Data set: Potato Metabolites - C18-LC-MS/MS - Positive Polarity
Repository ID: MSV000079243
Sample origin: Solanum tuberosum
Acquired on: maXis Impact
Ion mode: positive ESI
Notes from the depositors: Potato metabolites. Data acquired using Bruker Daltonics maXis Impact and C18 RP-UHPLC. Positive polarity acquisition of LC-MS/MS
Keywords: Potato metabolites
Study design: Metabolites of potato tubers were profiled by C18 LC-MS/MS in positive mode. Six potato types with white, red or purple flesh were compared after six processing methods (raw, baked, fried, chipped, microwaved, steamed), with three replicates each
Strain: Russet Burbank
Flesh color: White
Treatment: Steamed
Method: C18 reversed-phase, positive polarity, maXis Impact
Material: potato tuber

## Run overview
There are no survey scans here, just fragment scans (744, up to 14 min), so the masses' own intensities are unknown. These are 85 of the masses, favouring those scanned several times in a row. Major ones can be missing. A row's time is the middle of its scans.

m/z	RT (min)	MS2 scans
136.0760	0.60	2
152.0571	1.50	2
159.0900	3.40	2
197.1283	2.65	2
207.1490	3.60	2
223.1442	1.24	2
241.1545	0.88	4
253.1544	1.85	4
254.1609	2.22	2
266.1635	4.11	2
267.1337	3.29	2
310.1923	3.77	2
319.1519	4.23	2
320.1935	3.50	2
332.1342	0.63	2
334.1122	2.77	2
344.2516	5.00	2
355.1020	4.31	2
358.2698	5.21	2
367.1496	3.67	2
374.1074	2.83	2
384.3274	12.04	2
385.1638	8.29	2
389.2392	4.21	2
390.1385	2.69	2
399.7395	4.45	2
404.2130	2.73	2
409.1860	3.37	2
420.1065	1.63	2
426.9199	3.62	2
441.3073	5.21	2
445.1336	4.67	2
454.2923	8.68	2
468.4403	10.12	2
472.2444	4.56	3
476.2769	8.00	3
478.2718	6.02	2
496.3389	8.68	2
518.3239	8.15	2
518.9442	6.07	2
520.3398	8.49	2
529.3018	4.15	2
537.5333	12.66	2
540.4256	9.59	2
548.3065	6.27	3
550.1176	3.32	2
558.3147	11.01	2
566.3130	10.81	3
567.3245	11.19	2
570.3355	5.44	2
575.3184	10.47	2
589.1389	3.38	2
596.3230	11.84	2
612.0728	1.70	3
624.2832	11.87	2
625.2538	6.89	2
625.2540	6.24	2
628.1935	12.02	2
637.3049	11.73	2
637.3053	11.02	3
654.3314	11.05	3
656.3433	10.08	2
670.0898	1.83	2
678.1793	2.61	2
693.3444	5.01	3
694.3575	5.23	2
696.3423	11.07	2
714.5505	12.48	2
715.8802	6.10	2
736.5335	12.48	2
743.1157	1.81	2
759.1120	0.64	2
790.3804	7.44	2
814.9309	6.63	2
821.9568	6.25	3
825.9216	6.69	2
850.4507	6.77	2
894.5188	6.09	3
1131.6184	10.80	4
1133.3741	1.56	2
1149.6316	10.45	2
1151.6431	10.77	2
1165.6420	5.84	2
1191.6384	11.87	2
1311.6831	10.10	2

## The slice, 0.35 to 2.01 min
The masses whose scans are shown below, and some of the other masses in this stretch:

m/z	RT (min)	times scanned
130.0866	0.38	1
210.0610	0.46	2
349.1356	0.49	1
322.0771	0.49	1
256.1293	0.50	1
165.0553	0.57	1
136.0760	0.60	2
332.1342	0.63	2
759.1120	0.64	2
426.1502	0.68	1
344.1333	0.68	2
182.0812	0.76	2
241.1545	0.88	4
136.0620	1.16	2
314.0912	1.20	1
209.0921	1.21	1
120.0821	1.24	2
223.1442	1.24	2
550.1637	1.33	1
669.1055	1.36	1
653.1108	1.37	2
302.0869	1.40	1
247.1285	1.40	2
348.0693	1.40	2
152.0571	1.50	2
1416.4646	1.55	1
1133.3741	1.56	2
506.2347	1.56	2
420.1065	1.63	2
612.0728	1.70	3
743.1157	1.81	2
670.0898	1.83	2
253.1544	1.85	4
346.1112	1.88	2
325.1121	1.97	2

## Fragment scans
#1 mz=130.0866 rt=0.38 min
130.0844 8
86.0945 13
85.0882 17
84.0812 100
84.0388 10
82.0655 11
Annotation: C6H12NO2+; most likely C6H11NO2 as [M+H]+. No structure assigned. (p = 0.98). Class: Carboxylic acids and derivatives.
Assigned peaks: 84.0812 C5H10N+; 82.0655 C5H8N+

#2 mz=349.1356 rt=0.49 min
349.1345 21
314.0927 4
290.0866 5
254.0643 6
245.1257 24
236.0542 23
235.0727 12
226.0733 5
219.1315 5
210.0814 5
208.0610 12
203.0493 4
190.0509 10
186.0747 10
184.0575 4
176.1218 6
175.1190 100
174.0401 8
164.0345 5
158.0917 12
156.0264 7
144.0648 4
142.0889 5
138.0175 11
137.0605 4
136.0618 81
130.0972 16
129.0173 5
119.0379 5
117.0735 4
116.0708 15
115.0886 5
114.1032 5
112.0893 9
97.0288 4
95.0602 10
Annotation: C12H21N4O8+; most likely C12H20N4O8 as [M+H]+. No structure assigned. (p = 0.91). Class: Carboxylic acids and derivatives.
Assigned peaks: 349.1345 C12H21N4O8+ (precursor); 290.0866 C11H16NO8+; 236.0542 C11H10NO5+; 208.0610 C10H10NO4+; 190.0509 C10H8NO3+; 186.0747 C6H10N4O3+•; 175.1190 C6H15N4O2+; 174.0401 C6H8NO5+; 164.0345 C8H6NO3+; 158.0917 C6H12N3O2+; 144.0648 C6H10NO3+; 130.0972 C5H12N3O+; 129.0173 C5H5O4+; 116.0708 C5H10NO2+; 114.1032 C5H12N3+; 97.0288 C5H5O2+; 95.0602 C5H7N2+
Candidates for C12H20N4O8 [M+H]+, with the chance of each: 0.26 N=C(N)NCCCC(NC(=O)C(O)(CC(=O)O)CC(=O)O)C(=O)O; 0.06 N2-(2-Carboxymethyl-2-hydroxysuccinoyl)arginine, COC(=O)C(O)(CC(=O)O)C(=O)NC(CCCNC(=N)N)C(=O)O; 0.68 something else

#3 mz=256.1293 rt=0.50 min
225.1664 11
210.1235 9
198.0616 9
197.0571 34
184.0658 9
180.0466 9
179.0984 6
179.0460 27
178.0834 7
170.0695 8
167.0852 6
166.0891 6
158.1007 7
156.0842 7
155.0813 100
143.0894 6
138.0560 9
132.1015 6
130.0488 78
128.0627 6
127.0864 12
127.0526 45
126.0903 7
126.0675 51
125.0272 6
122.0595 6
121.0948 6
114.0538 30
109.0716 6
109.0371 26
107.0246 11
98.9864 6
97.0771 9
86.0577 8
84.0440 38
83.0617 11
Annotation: Ion formula probably C11H18N3O4+. Another ion of the same compound would help confirm this. (p = 0.50).
Assigned peaks: 210.1235 C10H16N3O2+; 179.0460 C8H7N2O3+; 155.0813 C7H11N2O2+; 132.1015 C6H14NO2+; 127.0864 C6H11N2O+; 126.0903 C7H12NO+; 122.0595 C7H8NO+; 107.0246 C5H3N2O+; 84.0440 C4H6NO+

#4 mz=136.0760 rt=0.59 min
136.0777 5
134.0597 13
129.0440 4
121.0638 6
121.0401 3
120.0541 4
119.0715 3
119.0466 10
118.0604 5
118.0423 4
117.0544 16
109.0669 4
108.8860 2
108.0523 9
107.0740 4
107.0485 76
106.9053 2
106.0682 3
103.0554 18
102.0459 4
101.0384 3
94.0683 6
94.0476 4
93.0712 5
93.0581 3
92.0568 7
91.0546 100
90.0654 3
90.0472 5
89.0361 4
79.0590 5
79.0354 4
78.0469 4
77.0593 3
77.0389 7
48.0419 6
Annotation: Composition C8H10NO+; not identified further. (p = 1.00).
Assigned peaks: 107.0485 C7H7O+; 91.0546 C7H7+; 77.0389 C6H5+

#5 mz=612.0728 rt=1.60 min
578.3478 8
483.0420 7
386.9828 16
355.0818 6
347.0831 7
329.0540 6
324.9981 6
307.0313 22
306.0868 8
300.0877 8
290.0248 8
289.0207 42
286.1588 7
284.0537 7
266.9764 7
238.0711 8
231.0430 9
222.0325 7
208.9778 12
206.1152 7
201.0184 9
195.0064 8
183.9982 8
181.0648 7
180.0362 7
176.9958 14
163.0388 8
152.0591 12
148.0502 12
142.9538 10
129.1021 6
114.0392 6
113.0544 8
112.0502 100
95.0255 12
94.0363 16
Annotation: Ion formula probably C18H24N5O15P2+. (p = 0.55).
Assigned peaks: 148.0502 C7H6N3O+; 142.9538 C4O4P+; 112.0502 C4H6N3O+
Candidates for C18H23N5O15P2 [M+H]+, with the chance of each: 0.22 Nc1ccn(C2OC3COP(=O)(O)OC4C(COP(=O)(O)OC3C2O)OC(n2ccc(=O)[nH]c2=O)C4O)c(=O)n1; 0.78 something else

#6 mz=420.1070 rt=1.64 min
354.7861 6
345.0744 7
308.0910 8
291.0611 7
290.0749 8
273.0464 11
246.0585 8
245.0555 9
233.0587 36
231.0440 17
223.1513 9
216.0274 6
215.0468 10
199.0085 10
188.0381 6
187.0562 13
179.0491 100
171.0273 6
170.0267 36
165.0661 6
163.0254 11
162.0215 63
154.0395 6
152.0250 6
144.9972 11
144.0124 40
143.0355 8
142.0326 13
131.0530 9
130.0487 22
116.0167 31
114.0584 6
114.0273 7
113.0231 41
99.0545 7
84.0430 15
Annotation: C15H22N3O9S+; most likely C15H21N3O9S as [M+H]+. No structure assigned. (p = 0.89). Class: Carboxylic acids and derivatives.
Assigned peaks: 345.0744 C13H17N2O7S+; 308.0910 C10H18N3O6S+; 291.0611 C13H11N2O6+; 246.0585 C13H12NO2S+; 245.0555 C12H9N2O4+; 233.0587 C8H13N2O4S+; 231.0440 C8H11N2O4S+; 216.0274 C3H10N3O6S+; 188.0381 C7H10NO3S+; 187.0562 C3H11N2O7+; 170.0267 C7H8NO2S+; 165.0661 C8H9N2O2+; 162.0215 C5H8NO3S+; 142.0326 C6H8NOS+; 116.0167 C4H6NOS+; 113.0231 C5H5O3+; 99.0545 C4H7N2O+

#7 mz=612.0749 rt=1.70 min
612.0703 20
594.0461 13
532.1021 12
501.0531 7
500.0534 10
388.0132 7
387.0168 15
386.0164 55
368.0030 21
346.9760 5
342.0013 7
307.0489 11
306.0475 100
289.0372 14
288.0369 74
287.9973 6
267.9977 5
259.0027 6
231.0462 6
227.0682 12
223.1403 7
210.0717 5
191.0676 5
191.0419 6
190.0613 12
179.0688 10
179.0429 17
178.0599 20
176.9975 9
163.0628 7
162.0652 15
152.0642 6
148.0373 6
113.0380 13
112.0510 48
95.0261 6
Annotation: C18H24N5O15P2+; most likely C18H23N5O15P2 as [M+H]+. No structure assigned. (p = 0.89). Class: Pyrimidine nucleotides.
Assigned peaks: 612.0703 C18H24N5O15P2+ (precursor); 231.0462 C4H11N2O9+; 210.0717 C5H12N3O6+; 162.0652 C8H8N3O+; 113.0380 C9H5+; 112.0510 C4H6N3O+
Candidates for C18H23N5O15P2 [M+H]+, with the chance of each: 0.11 Nc1ccn(C2OC3COP(=O)(O)OC4C(COP(=O)(O)OC3C2O)OC(n2ccc(=O)[nH]c2=O)C4O)c(=O)n1; 0.06 Nc1ccn(C2OC(COP(=O)(O)OC3C(CO)OC(n4ccc(=O)[nH]c4=O)C3O)C3OP(=O)(O)OC32)c(=O)n1 (in silico); 0.83 something else

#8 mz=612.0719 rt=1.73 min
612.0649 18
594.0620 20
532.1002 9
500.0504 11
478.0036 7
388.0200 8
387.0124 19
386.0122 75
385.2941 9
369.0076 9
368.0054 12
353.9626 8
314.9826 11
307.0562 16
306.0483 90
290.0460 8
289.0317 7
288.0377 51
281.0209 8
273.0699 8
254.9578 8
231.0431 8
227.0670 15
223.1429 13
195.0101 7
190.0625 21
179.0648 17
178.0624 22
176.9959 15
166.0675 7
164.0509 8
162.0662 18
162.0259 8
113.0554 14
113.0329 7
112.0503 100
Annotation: C18H24N5O15P2+; most likely C18H23N5O15P2 as [M+H]+. No structure assigned. (p = 0.91). Class: Pyrimidine nucleotides.
Assigned peaks: 594.0620 C18H22N5O14P2+; 254.9578 C4H5N2O7P2+; 178.0624 C6H13NO3P+; 162.0662 C8H8N3O+; 112.0503 C4H6N3O+
Candidates for C18H23N5O15P2 [M+H]+, with the chance of each: 0.11 Nc1ccn(C2OC3COP(=O)(O)OC4C(COP(=O)(O)OC3C2O)OC(n2ccc(=O)[nH]c2=O)C4O)c(=O)n1; 0.06 Nc1ccn(C2OC(COP(=O)(O)OC3C(CO)OC(n4ccc(=O)[nH]c4=O)C3O)C3OP(=O)(O)OC32)c(=O)n1 (in silico); 0.83 something else

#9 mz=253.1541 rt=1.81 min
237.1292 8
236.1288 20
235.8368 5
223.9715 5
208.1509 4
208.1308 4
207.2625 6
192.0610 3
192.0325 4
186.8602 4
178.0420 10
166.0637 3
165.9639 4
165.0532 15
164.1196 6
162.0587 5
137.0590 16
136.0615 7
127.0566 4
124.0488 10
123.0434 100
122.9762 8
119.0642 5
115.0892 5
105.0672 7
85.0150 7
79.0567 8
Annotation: C13H21N2O3+; most likely C13H20N2O3 as [M+H]+. No structure assigned. A better scan would help confirm this. (p = 0.78).
Assigned peaks: 236.1288 C13H18NO3+; 137.0590 C8H9O2+; 123.0434 C7H7O2+
Candidates for C13H20N2O3 [M+H]+, with the chance of each: 0.12 N-(4-aminobutyl)-3-(3,4-dihydroxyphenyl)propanimidic acid, NCCCCNC(=O)CCc1ccc(O)c(O)c1; 0.88 something else

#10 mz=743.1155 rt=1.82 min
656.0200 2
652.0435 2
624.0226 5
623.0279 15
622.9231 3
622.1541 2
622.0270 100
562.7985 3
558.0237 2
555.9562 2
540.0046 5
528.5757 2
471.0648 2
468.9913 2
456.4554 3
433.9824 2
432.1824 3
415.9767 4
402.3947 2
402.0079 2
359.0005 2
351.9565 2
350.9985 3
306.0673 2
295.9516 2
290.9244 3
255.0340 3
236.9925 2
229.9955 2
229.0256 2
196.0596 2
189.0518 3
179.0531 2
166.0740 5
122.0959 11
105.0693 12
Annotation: By mass alone: 122.0959 C8H12N+, 105.0693 C8H9+.

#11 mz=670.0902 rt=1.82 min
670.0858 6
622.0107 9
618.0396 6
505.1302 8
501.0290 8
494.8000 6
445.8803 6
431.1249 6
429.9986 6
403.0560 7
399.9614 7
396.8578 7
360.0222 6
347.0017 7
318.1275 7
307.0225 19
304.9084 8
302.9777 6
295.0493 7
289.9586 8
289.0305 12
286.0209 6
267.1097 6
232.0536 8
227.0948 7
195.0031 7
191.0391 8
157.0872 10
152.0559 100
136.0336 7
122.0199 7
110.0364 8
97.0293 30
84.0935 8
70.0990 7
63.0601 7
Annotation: C19H26N7O16P2+; most likely C19H25N7O16P2 as [M+H]+. No structure assigned. (p = 0.74).
Assigned peaks: 670.0858 C19H26N7O16P2+ (precursor); 618.0396 C18H18N7O14P2+; 304.9084 C4H3O12P2+; 97.0293 C5H5O2+
Candidates for C19H25N7O16P2 [M+H]+, with the chance of each: 0.22 Nc1nc2c(ncn2C2OC(CO)C(OP(=O)(O)OCC3OC(n4ccc(=O)[nH]c4=O)C(O)C3OP(=O)(O)O)C2O)c(=O)[nH]1; 0.13 Nc1nc2c(ncn2C2OC(COP(=O)(O)O)C(OP(=O)(O)OCC3OC(n4ccc(=O)[nH]c4=O)C(O)C3O)C2O)c(=O)[nH]1; 0.08 Nc1nc2c(ncn2C2OC(COP(=O)(O)OP(=O)(O)OCC3OC(n4ccc(=O)[nH]c4=O)C(O)C3O)C(O)C2O)c(=O)[nH]1; 0.07 Nc1nc2c(ncn2C2OC(COP(=O)(O)O)C(O)C2OP(=O)(O)OCC2OC(n3ccc(=O)[nH]c3=O)C(O)C2O)c(=O)[nH]1; 0.07 Nc1nc2c(ncn2C2OC(COP(=O)(O)OC3C(CO)OC(n4ccc(=O)[nH]c4=O)C3O)C(OP(=O)(O)O)C2O)c(=O)[nH]1; 0.43 something else

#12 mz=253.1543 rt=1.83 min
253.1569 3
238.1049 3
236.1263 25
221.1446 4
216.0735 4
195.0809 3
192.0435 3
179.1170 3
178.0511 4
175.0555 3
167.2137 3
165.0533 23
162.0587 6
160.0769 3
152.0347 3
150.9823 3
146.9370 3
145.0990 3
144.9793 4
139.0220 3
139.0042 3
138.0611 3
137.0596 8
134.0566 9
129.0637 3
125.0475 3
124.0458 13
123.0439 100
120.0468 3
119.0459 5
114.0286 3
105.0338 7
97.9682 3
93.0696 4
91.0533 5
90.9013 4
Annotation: C13H21N2O3+; most likely C13H20N2O3 as [M+H]+. No structure assigned. A better scan would help confirm this. (p = 0.78).
Assigned peaks: 253.1569 C13H21N2O3+ (precursor); 137.0596 C8H9O2+; 123.0439 C7H7O2+; 119.0459 C3H7N2O3+; 105.0338 C7H5O+; 93.0696 C7H9+; 91.0533 C7H7+
Candidates for C13H20N2O3 [M+H]+, with the chance of each: 0.12 N-(4-aminobutyl)-3-(3,4-dihydroxyphenyl)propanimidic acid, NCCCCNC(=O)CCc1ccc(O)c(O)c1; 0.88 something else

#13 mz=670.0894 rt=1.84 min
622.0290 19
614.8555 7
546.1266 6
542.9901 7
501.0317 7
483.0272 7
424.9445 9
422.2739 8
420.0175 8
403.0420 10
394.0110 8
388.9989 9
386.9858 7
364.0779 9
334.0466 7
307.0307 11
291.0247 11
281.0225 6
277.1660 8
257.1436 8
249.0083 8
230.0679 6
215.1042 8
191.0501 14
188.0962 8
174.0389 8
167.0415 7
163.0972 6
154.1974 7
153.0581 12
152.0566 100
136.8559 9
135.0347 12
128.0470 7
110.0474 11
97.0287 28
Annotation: C19H26N7O16P2+; most likely C19H25N7O16P2 as [M+H]+. No structure assigned. (p = 0.74).
Assigned peaks: 622.0290 C17H18N7O15P2+; 542.9901 C12H13N6O15P2+; 174.0389 C6H8NO5+; 152.0566 C5H6N5O+; 128.0470 C2H11NO3P+; 97.0287 C5H5O2+
Candidates for C19H25N7O16P2 [M+H]+, with the chance of each: 0.22 Nc1nc2c(ncn2C2OC(CO)C(OP(=O)(O)OCC3OC(n4ccc(=O)[nH]c4=O)C(O)C3OP(=O)(O)O)C2O)c(=O)[nH]1; 0.12 Nc1nc2c(ncn2C2OC(COP(=O)(O)O)C(OP(=O)(O)OCC3OC(n4ccc(=O)[nH]c4=O)C(O)C3O)C2O)c(=O)[nH]1; 0.09 Nc1nc2c(ncn2C2OC(COP(=O)(O)OP(=O)(O)OCC3OC(n4ccc(=O)[nH]c4=O)C(O)C3O)C(O)C2O)c(=O)[nH]1; 0.08 Nc1nc2c(ncn2C2OC(COP(=O)(O)O)C(O)C2OP(=O)(O)OCC2OC(n3ccc(=O)[nH]c3=O)C(O)C2O)c(=O)[nH]1; 0.06 Nc1nc2c(ncn2C2OC(COP(=O)(O)OC3C(CO)OC(n4ccc(=O)[nH]c4=O)C3O)C(OP(=O)(O)O)C2O)c(=O)[nH]1; 0.43 something else

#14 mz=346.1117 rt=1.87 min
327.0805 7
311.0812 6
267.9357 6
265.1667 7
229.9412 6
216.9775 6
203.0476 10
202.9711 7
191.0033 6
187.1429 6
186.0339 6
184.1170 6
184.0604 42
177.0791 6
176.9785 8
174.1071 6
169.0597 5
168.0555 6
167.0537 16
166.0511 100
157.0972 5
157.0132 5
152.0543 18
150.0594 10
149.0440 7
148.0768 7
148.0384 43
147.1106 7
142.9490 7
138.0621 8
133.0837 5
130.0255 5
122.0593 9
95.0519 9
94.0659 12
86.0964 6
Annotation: Composition C14H20NO9+; not identified further. A better scan would help confirm this.

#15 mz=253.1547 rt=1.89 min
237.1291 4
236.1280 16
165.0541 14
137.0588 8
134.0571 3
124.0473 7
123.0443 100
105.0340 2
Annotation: [M+H]+ of C13H20N2O3, probably N-(4-aminobutyl)-3-(3,4-dihydroxyphenyl)propanimidic acid, NCCCCNC(=O)CCc1ccc(O)c(O)c1. (p = 0.73). Class: Phenols.
Assigned peaks: 236.1280 C13H18NO3+; 165.0541 C9H9O3+ (*C(=O)CCc1ccc(O)c(O)c1); 137.0588 C8H9O2+ (*CCc1ccc(O)c(O)c1); 123.0443 C7H7O2+ (*Cc1ccc(O)c(O)c1)
Candidates for C13H20N2O3 [M+H]+, with the chance of each: 0.73 N-(4-aminobutyl)-3-(3,4-dihydroxyphenyl)propanimidic acid, NCCCCNC(=O)CCc1ccc(O)c(O)c1; 0.27 something else

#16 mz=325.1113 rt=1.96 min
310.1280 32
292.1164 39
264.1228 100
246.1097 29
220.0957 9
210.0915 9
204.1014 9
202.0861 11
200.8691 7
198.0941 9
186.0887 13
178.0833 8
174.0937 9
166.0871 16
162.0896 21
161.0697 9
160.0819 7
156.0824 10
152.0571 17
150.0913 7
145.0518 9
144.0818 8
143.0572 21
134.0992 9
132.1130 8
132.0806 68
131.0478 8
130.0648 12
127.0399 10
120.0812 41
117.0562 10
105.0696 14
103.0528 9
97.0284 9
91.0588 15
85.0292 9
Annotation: By mass alone: 132.1130 C5H14N3O+, 132.0806 C9H10N+, 130.0648 C9H8N+, 120.0812 C8H10N+, 105.0696 C8H9+, 85.0292 C4H5O2+.

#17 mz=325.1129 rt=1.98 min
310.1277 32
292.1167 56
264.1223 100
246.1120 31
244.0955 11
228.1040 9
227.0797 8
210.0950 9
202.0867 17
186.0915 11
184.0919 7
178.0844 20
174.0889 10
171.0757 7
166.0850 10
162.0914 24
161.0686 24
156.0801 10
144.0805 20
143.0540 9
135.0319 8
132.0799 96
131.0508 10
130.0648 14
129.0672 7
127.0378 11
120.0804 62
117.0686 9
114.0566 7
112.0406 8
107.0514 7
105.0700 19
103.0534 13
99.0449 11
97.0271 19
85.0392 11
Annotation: By mass alone: 171.0757 C7H11N2O3+, 156.0801 C11H10N+, 144.0805 C10H10N+, 130.0648 C9H8N+, 120.0804 C8H10N+, 105.0700 C8H9+, 103.0534 C8H7+, 99.0449 C5H7O2+, 85.0392 C3H5N2O+.

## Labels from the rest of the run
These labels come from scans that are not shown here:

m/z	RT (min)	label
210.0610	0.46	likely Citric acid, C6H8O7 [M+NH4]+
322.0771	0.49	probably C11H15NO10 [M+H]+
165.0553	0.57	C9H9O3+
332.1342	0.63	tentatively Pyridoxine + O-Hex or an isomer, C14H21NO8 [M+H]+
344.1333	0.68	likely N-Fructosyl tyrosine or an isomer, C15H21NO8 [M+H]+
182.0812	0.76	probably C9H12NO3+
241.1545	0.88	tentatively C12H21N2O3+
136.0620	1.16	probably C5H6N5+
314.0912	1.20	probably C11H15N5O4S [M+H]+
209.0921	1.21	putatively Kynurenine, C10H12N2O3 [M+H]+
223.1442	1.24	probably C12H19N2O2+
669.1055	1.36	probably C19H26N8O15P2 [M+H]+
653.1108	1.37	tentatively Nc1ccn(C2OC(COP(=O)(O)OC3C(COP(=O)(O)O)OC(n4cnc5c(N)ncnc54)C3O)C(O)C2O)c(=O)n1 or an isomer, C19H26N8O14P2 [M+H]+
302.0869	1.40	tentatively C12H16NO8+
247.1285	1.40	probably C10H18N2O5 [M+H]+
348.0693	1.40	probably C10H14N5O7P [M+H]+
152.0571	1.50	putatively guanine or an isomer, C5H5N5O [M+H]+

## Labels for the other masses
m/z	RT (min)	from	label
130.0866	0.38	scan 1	probably C6H11NO2 [M+H]+
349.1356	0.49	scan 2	probably C12H20N4O8 [M+H]+
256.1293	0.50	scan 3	tentatively C11H18N3O4+
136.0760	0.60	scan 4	C8H10NO+
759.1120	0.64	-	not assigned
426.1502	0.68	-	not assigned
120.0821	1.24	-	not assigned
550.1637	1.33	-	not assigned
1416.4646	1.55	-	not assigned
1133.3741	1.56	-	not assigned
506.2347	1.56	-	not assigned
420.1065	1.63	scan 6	probably C15H21N3O9S [M+H]+
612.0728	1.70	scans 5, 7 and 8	probably C18H23N5O15P2 [M+H]+
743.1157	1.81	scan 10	not assigned
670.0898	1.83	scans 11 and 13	probably C19H25N7O16P2 [M+H]+
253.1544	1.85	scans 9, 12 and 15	likely N-(4-aminobutyl)-3-(3,4-dihydroxyphenyl)propanimidic acid, C13H20N2O3 [M+H]+
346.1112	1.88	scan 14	probably C14H20NO9+
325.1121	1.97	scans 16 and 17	not assigned